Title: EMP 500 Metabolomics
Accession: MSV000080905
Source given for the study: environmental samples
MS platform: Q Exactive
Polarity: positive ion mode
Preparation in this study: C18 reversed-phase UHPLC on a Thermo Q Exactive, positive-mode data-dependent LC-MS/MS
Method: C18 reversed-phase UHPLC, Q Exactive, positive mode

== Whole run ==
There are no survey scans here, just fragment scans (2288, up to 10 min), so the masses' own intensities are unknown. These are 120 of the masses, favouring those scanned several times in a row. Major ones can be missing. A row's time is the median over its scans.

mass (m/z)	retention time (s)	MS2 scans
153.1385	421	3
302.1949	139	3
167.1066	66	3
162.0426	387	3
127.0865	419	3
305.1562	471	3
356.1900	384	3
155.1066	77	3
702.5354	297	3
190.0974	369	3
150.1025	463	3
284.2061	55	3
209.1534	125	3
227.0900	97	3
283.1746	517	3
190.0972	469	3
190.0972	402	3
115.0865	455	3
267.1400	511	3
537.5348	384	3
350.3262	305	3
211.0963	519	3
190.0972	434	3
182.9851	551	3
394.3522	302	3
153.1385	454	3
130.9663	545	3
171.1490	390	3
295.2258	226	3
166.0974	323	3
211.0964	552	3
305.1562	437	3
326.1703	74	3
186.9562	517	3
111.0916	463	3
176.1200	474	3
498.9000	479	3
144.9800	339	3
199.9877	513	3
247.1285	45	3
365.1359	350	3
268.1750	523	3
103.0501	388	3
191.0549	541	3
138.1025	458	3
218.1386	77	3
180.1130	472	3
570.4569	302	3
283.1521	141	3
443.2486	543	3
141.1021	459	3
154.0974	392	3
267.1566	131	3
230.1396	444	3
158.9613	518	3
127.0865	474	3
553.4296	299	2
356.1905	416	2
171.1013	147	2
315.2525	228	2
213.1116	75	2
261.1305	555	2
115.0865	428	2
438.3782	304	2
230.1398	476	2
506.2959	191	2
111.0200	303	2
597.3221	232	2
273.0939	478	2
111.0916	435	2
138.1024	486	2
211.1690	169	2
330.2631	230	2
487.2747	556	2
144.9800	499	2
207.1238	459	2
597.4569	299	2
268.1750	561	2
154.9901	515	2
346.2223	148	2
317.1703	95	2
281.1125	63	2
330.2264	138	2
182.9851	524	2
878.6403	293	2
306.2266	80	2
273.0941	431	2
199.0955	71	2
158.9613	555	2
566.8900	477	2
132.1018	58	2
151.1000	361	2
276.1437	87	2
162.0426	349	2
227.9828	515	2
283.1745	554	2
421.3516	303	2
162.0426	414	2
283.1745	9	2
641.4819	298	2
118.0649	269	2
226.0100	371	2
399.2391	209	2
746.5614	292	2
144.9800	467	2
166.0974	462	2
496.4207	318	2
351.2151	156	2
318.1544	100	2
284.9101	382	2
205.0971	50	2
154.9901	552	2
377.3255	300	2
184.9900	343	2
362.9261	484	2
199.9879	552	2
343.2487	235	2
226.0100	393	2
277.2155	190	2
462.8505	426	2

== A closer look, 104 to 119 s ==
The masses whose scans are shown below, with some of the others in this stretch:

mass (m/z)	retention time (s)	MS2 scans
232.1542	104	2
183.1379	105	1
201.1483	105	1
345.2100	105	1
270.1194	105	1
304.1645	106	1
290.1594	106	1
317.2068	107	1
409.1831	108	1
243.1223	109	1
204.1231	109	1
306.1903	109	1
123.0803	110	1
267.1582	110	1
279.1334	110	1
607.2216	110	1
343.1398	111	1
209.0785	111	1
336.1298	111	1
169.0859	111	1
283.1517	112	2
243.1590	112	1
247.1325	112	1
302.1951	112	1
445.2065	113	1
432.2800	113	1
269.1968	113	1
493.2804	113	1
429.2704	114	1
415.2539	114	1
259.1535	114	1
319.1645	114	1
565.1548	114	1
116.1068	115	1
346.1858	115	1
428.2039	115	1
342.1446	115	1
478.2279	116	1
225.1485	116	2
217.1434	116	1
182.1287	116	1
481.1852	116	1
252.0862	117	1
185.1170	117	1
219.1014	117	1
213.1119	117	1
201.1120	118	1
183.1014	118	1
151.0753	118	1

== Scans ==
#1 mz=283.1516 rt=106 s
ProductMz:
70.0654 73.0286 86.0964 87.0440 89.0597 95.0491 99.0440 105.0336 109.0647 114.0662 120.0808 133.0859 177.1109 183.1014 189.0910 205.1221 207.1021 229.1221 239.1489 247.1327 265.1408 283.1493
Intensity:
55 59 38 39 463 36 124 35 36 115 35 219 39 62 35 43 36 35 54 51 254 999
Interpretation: Mass differences fit H2O to 265.1408. Fragments with one fitting formula: 133.0859 C6H13O3+, 120.0808 C8H10N+, 114.0662 C4H8N3O+, 99.0440 C5H7O2+, 89.0597 C4H9O2+, 87.0440 C4H7O2+, 86.0964 C5H12N+, 73.0286 C3H5O2+, 70.0654 C4H8N+.

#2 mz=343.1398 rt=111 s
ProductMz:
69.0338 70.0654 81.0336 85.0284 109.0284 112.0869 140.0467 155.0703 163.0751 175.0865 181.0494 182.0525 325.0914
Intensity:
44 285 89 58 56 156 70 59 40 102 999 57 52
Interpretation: Ranked ion formulas (unconfirmed): C17H19N4O4+ 0.69. Top candidate: [M+H]+ of C17H18N4O4. Under C17H19N4O4+: assigned product ions: 181.0494 C9H9O4+, 175.0865 C10H11N2O+, 163.0751 C10H11O2+, 155.0703 C8H11O3+, 112.0869 C5H10N3+, 109.0284 C6H5O2+, 85.0284 C4H5O2+, 81.0336 C5H5O+, 70.0654 C4H8N+, 69.0338 C4H5O+.

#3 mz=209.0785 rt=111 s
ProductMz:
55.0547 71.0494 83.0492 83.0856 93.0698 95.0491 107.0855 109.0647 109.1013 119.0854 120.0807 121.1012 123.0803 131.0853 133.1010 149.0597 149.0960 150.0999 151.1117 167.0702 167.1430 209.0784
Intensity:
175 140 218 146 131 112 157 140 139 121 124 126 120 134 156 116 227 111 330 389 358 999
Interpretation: Fragments with one fitting formula: 123.0803 C8H11O+, 109.1013 C8H13+, 109.0647 C7H9O+, 107.0855 C8H11+, 95.0491 C6H7O+, 93.0698 C7H9+, 83.0856 C6H11+, 83.0492 C5H7O+, 71.0494 C4H7O+, 55.0547 C4H7+.

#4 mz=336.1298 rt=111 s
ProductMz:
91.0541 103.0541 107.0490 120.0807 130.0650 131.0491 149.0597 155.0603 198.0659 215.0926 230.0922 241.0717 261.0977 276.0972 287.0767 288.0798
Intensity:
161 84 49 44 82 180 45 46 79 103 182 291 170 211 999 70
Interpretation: Tentative composition C14H18N5O5+. Estimated probability 0.63.
Peak assignments:
  287.0767 = C13H11N4O4+
  276.0972 = C13H14N3O4+ loss of CH4N2O
  261.0977 = C12H13N4O3+ loss of C2H5NO2
  241.0717 = C12H9N4O2+
  230.0922 = C12H12N3O2+
  215.0926 = C11H11N4O+
  198.0659 = C11H8N3O+
  155.0603 = C10H7N2+
  149.0597 = C9H9O2+
  131.0491 = C9H7O+
  130.0650 = C9H8N+
  120.0807 = C8H10N+
  107.0490 = C7H7O+
  103.0541 = C8H7+
  91.0541 = C7H7+

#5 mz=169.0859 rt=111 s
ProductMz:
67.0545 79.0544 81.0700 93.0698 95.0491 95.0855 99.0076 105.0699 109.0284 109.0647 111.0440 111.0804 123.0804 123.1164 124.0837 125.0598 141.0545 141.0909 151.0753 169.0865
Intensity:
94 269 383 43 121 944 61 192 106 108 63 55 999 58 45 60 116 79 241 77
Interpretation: The ion is C9H13O3+. Estimated probability 1.00.
Peak assignments:
  169.0865 = precursor
  151.0753 = C9H11O2+ loss of H2O
  141.0909 = C8H13O2+ loss of CO
  141.0545 = C7H9O3+ loss of C2H4
  125.0598 = C7H9O2+ loss of C2H4O
  123.0804 = C8H11O+ loss of CH2O2
  111.0804 = C7H11O+ loss of C2H2O2
  111.0440 = C6H7O2+ loss of C3H6O
  109.0647 = C7H9O+ loss of C2H4O2
  109.0284 = C6H5O2+ loss of C3H8O
  105.0699 = C8H9+ loss of CH2O2 + H2O
  99.0076 = C4H3O3+ loss of C5H10
  95.0855 = C7H11+ loss of C2H2O3
  95.0491 = C6H7O+ loss of C3H6O2
  93.0698 = C7H9+ loss of C2H4O3
  81.0700 = C6H9+ loss of C3H4O3
  79.0544 = C6H7+ loss of C3H6O3
  67.0545 = C5H7+

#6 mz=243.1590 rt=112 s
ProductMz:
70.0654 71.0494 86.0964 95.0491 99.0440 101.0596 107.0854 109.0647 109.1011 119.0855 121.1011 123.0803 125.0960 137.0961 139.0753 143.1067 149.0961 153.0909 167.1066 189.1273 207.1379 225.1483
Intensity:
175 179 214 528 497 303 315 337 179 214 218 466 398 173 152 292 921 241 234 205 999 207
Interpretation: Precursor ion composition C13H23O4+; no structure assigned.
Peak assignments:
  225.1483 = C13H21O3+ loss of H2O
  207.1379 = C13H19O2+ loss of 2 H2O
  189.1273 = C13H17O+ loss of 3 H2O
  167.1066 = C10H15O2+ loss of C3H8O2
  153.0909 = C9H13O2+ loss of C4H10O2
  149.0961 = C10H13O+
  143.1067 = C8H15O2+
  139.0753 = C8H11O2+
  137.0961 = C9H13O+
  125.0960 = C8H13O+
  123.0803 = C8H11O+
  121.1011 = C9H13+
  119.0855 = C9H11+
  109.1011 = C8H13+
  109.0647 = C7H9O+
  107.0854 = C8H11+
  101.0596 = C5H9O2+
  99.0440 = C5H7O2+
  95.0491 = C6H7O+
  71.0494 = C4H7O+

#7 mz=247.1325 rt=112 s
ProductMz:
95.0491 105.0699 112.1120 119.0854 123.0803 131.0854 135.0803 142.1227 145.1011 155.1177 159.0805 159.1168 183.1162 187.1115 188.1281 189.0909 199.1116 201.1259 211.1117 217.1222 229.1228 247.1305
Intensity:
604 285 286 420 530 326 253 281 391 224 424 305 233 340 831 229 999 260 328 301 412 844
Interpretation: Mass differences fit H2O to 229.1228, CH2O to 217.1222, 2 H2O to 211.1117, C2H4O2 to 187.1115. Fragments with one fitting formula: 159.1168 C12H15+, 155.1177 C8H15N2O+, 145.1011 C11H13+, 142.1227 C8H16NO+, 135.0803 C9H11O+, 131.0854 C10H11+, 123.0803 C8H11O+, 119.0854 C9H11+, 112.1120 C7H14N+, 105.0699 C8H9+, 95.0491 C6H7O+.

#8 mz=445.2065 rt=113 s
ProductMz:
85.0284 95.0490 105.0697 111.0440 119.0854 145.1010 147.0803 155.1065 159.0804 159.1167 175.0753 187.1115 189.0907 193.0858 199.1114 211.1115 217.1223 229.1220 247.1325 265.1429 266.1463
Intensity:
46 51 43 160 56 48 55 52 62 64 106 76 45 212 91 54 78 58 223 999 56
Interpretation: [M+H]+ of C21H32O10; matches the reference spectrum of CC(C=CC1(O)C2(C)COC1(C)CC(OC1OC(CO)C(O)C(O)C1O)C2)=CC(=O)O. Isomers are not excluded.
Peak assignments:
  265.1429 = C15H21O4+
  247.1325 = C15H19O3+
  229.1220 = C15H17O2+
  217.1223 = C14H17O2+
  211.1115 = C15H15O+
  199.1114 = C14H15O+
  193.0858 = C11H13O3+
  189.0907 = C12H13O2+
  187.1115 = C13H15O+
  175.0753 = C11H11O2+
  159.1167 = C12H15+
  159.0804 = C11H11O+
  147.0803 = C10H11O+
  145.1010 = C11H13+
  119.0854 = C9H11+
  111.0440 = C6H7O2+
  105.0697 = C8H9+
  95.0490 = C6H7O+
  85.0284 = C4H5O2+

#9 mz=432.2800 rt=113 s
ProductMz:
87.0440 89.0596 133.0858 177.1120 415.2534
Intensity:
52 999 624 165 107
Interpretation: [M+NH4]+ of C18H38O10, probably Nonaethylene glycol, OCCOCCOCCOCCOCCOCCOCCOCCOCCO. Estimated probability 0.88.
Peak assignments:
  415.2534 = C18H39O10+ loss of NH3
  177.1120 = C8H17O4+ (piece *CCOCCOCCOCCO)
  133.0858 = C6H13O3+ (piece *CCOCCOCCO)
  89.0596 = C4H9O2+ (piece *CCOCCO)
  87.0440 = C4H7O2+
Possible structures for C18H38O10 [M+NH4]+ (probability):
  Nonaethylene glycol, OCCOCCOCCOCCOCCOCCOCCOCCOCCO, p=0.88
  other, p=0.12

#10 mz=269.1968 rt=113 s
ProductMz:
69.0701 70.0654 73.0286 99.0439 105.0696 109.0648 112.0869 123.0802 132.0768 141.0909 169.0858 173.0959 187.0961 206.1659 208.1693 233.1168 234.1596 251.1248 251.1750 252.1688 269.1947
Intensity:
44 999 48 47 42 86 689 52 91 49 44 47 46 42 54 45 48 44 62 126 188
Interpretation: Tentative composition C13H25N4O2+. Estimated probability 0.71.
Peak assignments:
  269.1947 = precursor
  234.1596 = C13H20N3O+ loss of H2O + NH3
  206.1659 = C12H20N3+ loss of CH5NO2
  141.0909 = C8H13O2+
  132.0768 = C4H10N3O2+
  123.0802 = C8H11O+
  112.0869 = C5H10N3+
  109.0648 = C7H9O+
  105.0696 = C8H9+
  99.0439 = C5H7O2+
  73.0286 = C3H5O2+
  70.0654 = C4H8N+
  69.0701 = C5H9+

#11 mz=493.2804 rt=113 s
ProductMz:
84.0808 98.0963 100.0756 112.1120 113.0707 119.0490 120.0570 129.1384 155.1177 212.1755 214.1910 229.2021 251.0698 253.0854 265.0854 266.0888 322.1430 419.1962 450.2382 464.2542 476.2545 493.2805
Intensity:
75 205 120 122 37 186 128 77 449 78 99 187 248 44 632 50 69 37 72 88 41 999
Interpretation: [M+H]+ of C28H36N4O4; a weak lead is O=C1C2c3cc(ccc3OC2c2ccc(O)cc2)C2CC(O)=NCCCN1CCCCNCCCN2 or something close to it. Estimated probability 0.52.
Peak assignments:
  493.2805 = precursor
  476.2545 = C28H34N3O4+ loss of NH3
  464.2542 = C27H34N3O4+ loss of CH3N
  450.2382 = C26H32N3O4+ loss of C2H5N
  419.1962 = C25H27N2O4+ loss of C3H10N2
  322.1430 = C20H20NO3+
  265.0854 = C17H13O3+
  253.0854 = C16H13O3+
  251.0698 = C16H11O3+
  229.2021 = C11H25N4O+
  214.1910 = C11H24N3O+
  212.1755 = C11H22N3O+
  155.1177 = C8H15N2O+
  129.1384 = C7H17N2+
  120.0570 = C8H8O+•
  119.0490 = C8H7O+
  113.0707 = C5H9N2O+
  112.1120 = C7H14N+
  100.0756 = C5H10NO+
  98.0963 = C6H12N+
  84.0808 = C5H10N+
Possible structures for C28H36N4O4 [M+H]+ (probability):
  O=C1C2c3cc(ccc3OC2c2ccc(O)cc2)C2CC(O)=NCCCN1CCCCNCCCN2, p=0.35
  O=C1CC2NCCCNCCCCN(CCCN1)C(=O)C=Cc1ccc(O)c(c1)Oc1ccc2cc1, p=0.12
  O=C1CC2NCCCNCCCCN(CCCN1)C(=O)C1c3c(cccc32)OC1c1ccc(O)cc1, p=0.11
  O=C1CC2NCCCCNCCCN(CCCN1)C(=O)C1c3cc2ccc3OC1c1ccc(O)cc1, p=0.06
  other, p=0.36

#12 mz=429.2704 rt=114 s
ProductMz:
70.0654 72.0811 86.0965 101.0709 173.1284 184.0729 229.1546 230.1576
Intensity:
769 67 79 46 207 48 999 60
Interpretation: C20H37N4O6+; most likely C20H36N4O6 as [M+H]+. No structure assigned. Estimated probability 0.99.
Peak assignments:
  229.1546 = C11H21N2O3+
  173.1284 = C8H17N2O2+
  101.0709 = C4H9N2O+
  86.0965 = C5H12N+
  72.0811 = C4H10N+
  70.0654 = C4H8N+
Possible structures for C20H36N4O6 [M+H]+ (probability):
  CCC(C)C(NC(=O)C1CCCN1C(=O)C(NC(=O)C(N)C(C)O)C(C)C)C(=O)O (in silico), p=0.09
  CC(C)CC(NC(=O)C1CCCN1C(=O)C(NC(=O)C(N)C(C)O)C(C)C)C(=O)O (in silico), p=0.03
  other, p=0.88

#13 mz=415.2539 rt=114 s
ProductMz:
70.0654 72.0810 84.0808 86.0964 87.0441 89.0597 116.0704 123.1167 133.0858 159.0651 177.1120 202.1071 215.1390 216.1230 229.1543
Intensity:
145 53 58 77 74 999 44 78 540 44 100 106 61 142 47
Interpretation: Fragments with one fitting formula: 133.0858 C6H13O3+, 123.1167 C9H15+, 89.0597 C4H9O2+, 87.0441 C4H7O2+, 86.0964 C5H12N+, 84.0808 C5H10N+, 72.0810 C4H10N+, 70.0654 C4H8N+. Ranked ion formulas (unconfirmed): C19H35N4O6+ 0.17.

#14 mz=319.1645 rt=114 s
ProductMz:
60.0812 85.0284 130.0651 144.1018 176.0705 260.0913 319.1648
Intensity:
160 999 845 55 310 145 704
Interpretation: Tentatively C[N+](C)(C)CC(CC(=O)[O-])OC(=O)Cc1c[nH]c2ccccc12 (C17H22N2O4, [M+H]+). Estimated probability 0.62. Likely class: Indoles and derivatives.
Peak assignments:
  319.1648 = precursor
  260.0913 = C14H14NO4+ loss of C3H9N
  176.0705 = C10H10NO2+
  144.1018 = C7H14NO2+
  130.0651 = C9H8N+
  85.0284 = C4H5O2+
  60.0812 = C3H10N+
Possible structures for C17H22N2O4 [M+H]+ (probability):
  C[N+](C)(C)CC(CC(=O)[O-])OC(=O)Cc1c[nH]c2ccccc12, p=0.62
  other, p=0.38

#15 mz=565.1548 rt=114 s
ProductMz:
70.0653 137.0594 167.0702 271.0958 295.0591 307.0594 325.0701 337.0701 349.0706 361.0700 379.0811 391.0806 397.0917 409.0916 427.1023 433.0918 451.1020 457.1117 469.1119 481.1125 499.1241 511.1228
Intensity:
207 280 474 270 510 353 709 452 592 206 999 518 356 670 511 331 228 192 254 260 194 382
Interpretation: Mass differences fit 3 H2O to 511.1228. Fragments with one fitting formula: 70.0653 C4H8N+. Ranked ion formulas (unconfirmed): C27H25N4O10+ 0.11.

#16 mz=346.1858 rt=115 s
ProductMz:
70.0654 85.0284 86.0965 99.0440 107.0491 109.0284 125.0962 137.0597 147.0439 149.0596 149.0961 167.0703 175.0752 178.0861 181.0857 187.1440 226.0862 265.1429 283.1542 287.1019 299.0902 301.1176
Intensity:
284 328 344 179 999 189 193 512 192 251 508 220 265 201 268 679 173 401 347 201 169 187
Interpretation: Tentative composition C16H28NO7+. Estimated probability 0.56.
Peak assignments:
  283.1542 = C15H23O5+ loss of CH5NO2
  265.1429 = C15H21O4+
  181.0857 = C10H13O3+
  178.0861 = C10H12NO2+
  175.0752 = C11H11O2+
  167.0703 = C9H11O3+
  149.0961 = C10H13O+
  149.0596 = C9H9O2+
  147.0439 = C9H7O2+
  137.0597 = C8H9O2+
  125.0962 = C8H13O+
  109.0284 = C6H5O2+
  107.0491 = C7H7O+
  99.0440 = C5H7O2+
  85.0284 = C4H5O2+

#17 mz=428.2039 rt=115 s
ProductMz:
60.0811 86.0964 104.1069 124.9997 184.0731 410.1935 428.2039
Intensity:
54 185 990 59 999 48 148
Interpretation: Probably LPC 9:1;O2, C17H34NO9P, as [M+H]+. Estimated probability 0.78.
Peak assignments:
  428.2039 = precursor
  410.1935 = C17H33NO8P+ loss of H2O
  184.0731 = C5H15NO4P+
  124.9997 = C2H6O4P+
  104.1069 = C5H14NO+
  86.0964 = C5H12N+
  60.0811 = C3H10N+

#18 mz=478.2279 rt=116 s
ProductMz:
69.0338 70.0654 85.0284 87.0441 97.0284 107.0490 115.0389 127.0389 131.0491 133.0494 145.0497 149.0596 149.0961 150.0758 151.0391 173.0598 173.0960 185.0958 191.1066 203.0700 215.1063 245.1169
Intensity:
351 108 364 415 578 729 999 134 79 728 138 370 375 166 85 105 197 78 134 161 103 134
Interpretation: [M+NH4]+ of C21H32O11; a weak lead is CC(CCc1ccc(O)cc1)OC1OC(COC2OCC(O)(CO)C2O)C(O)C(O)C1O or something close to it. Estimated probability 0.62. Likely class: Fatty Acyls.
Peak assignments:
  245.1169 = C15H17O3+
  215.1063 = C14H15O2+
  203.0700 = C12H11O3+
  191.1066 = C12H15O2+
  185.0958 = C13H13O+
  173.0960 = C12H13O+
  173.0598 = C11H9O2+
  151.0391 = C8H7O3+
  150.0758 = C5H12NO4+
  149.0961 = C10H13O+
  149.0596 = C9H9O2+
  145.0497 = C6H9O4+
  133.0494 = C5H9O4+
  131.0491 = C9H7O+
  127.0389 = C6H7O3+
  115.0389 = C5H7O3+
  107.0490 = C7H7O+
  97.0284 = C5H5O2+
  87.0441 = C4H7O2+
  85.0284 = C4H5O2+
  69.0338 = C4H5O+

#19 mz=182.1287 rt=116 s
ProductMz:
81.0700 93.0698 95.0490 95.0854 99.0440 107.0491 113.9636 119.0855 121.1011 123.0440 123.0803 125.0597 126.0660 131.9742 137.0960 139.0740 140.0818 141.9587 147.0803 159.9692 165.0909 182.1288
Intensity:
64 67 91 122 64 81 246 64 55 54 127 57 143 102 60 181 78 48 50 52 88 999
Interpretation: C9H16N3O+; most likely C9H15N3O as [M+H]+. No structure assigned. Estimated probability 0.75.
Peak assignments:
  182.1288 = precursor
  140.0818 = C6H10N3O+ loss of C3H6
  139.0740 = C6H9N3O+•
  126.0660 = C5H8N3O+ loss of C4H8
  123.0803 = C8H11O+ loss of CH5N3
  107.0491 = C7H7O+ loss of C2H9N3
  95.0854 = C7H11+ loss of C2H5N3O
  95.0490 = C6H7O+ loss of C3H9N3
  93.0698 = C7H9+ loss of C2H7N3O
  81.0700 = C6H9+

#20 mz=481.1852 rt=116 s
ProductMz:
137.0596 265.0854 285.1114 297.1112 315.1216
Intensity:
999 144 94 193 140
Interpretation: Tentative composition C27H29O8+. Estimated probability 0.86.
Peak assignments:
  315.1216 = C18H19O5+
  297.1112 = C18H17O4+
  285.1114 = C17H17O4+
  265.0854 = C17H13O3+
  137.0596 = C8H9O2+

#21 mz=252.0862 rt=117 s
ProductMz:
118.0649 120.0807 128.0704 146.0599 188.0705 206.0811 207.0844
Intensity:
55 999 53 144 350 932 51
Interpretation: [M+H]+ of C12H13NO5, probably n-carboxyacetyl-d-phenylalanine, O=C(O)CC(=O)NC(Cc1ccccc1)C(=O)O. Estimated probability 0.75.
Peak assignments:
  206.0811 = C11H12NO3+ loss of CH2O2
  188.0705 = C11H10NO2+ loss of CH2O2 + H2O
  146.0599 = C9H8NO+
  128.0704 = C6H10NO2+
  120.0807 = C8H10N+ phenylalanine immonium
  118.0649 = C8H8N+
Possible structures for C12H13NO5 [M+H]+ (probability):
  n-carboxyacetyl-d-phenylalanine, O=C(O)CC(=O)NC(Cc1ccccc1)C(=O)O, p=0.75
  other, p=0.25

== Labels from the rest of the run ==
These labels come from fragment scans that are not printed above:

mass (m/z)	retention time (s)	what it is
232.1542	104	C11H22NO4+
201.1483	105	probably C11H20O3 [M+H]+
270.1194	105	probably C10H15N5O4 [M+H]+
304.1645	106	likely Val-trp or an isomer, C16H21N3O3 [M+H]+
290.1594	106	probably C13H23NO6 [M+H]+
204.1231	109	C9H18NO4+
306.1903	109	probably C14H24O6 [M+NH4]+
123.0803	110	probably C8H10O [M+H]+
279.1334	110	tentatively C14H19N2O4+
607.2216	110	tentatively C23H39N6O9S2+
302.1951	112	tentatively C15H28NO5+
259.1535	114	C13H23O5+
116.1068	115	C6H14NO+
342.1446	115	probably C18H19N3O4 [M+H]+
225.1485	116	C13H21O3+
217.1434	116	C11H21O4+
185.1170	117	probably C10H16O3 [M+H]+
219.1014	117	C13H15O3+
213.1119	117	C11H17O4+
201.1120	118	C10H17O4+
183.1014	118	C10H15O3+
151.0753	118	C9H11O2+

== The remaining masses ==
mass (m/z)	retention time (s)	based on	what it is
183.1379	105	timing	probably [M+H-H2O]+ of the molecule that gives 201.1483 (C11H20O3)
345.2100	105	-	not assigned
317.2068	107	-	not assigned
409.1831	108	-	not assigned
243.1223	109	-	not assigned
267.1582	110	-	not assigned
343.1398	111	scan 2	not assigned
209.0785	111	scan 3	not assigned
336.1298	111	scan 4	tentatively C14H18N5O5+
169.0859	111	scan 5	C9H13O3+
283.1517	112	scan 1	not assigned
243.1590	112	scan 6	C13H23O4+
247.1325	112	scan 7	not assigned
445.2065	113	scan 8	putatively CC(C=CC1(O)C2(C)COC1(C)CC(OC1OC(CO)C(O)C(O)C1O)C2)=CC(=O)O or an isomer, C21H32O10 [M+H]+
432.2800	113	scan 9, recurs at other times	likely Nonaethylene glycol, C18H38O10 [M+NH4]+, usually a lab contaminant (perhaps background, or a peak's tail)
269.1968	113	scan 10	tentatively C13H25N4O2+
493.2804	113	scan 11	tentatively O=C1C2c3cc(ccc3OC2c2ccc(O)cc2)C2CC(O)=NCCCN1CCCCNCCCN2 or an isomer, C28H36N4O4 [M+H]+
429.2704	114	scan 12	probably C20H36N4O6 [M+H]+
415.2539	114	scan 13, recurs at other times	not assigned (perhaps background, or a peak's tail)
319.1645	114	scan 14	tentatively C[N+](C)(C)CC(CC(=O)[O-])OC(=O)Cc1c[nH]c2ccccc12, C17H22N2O4 [M+H]+
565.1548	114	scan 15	not assigned
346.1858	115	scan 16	tentatively C16H28NO7+
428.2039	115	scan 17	likely LPC 9:1;O2, C17H34NO9P [M+H]+
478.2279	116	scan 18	tentatively CC(CCc1ccc(O)cc1)OC1OC(COC2OCC(O)(CO)C2O)C(O)C(O)C1O or an isomer, C21H32O11 [M+NH4]+
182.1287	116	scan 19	probably C9H15N3O [M+H]+
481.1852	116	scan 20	tentatively C27H29O8+
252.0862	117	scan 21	likely n-carboxyacetyl-d-phenylalanine, C12H13NO5 [M+H]+

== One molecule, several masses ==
- At 105 s, 2 masses probably come from one molecule, C11H20O3: 201.1483 [M+H]+ and 183.1379 [M+H-H2O]+.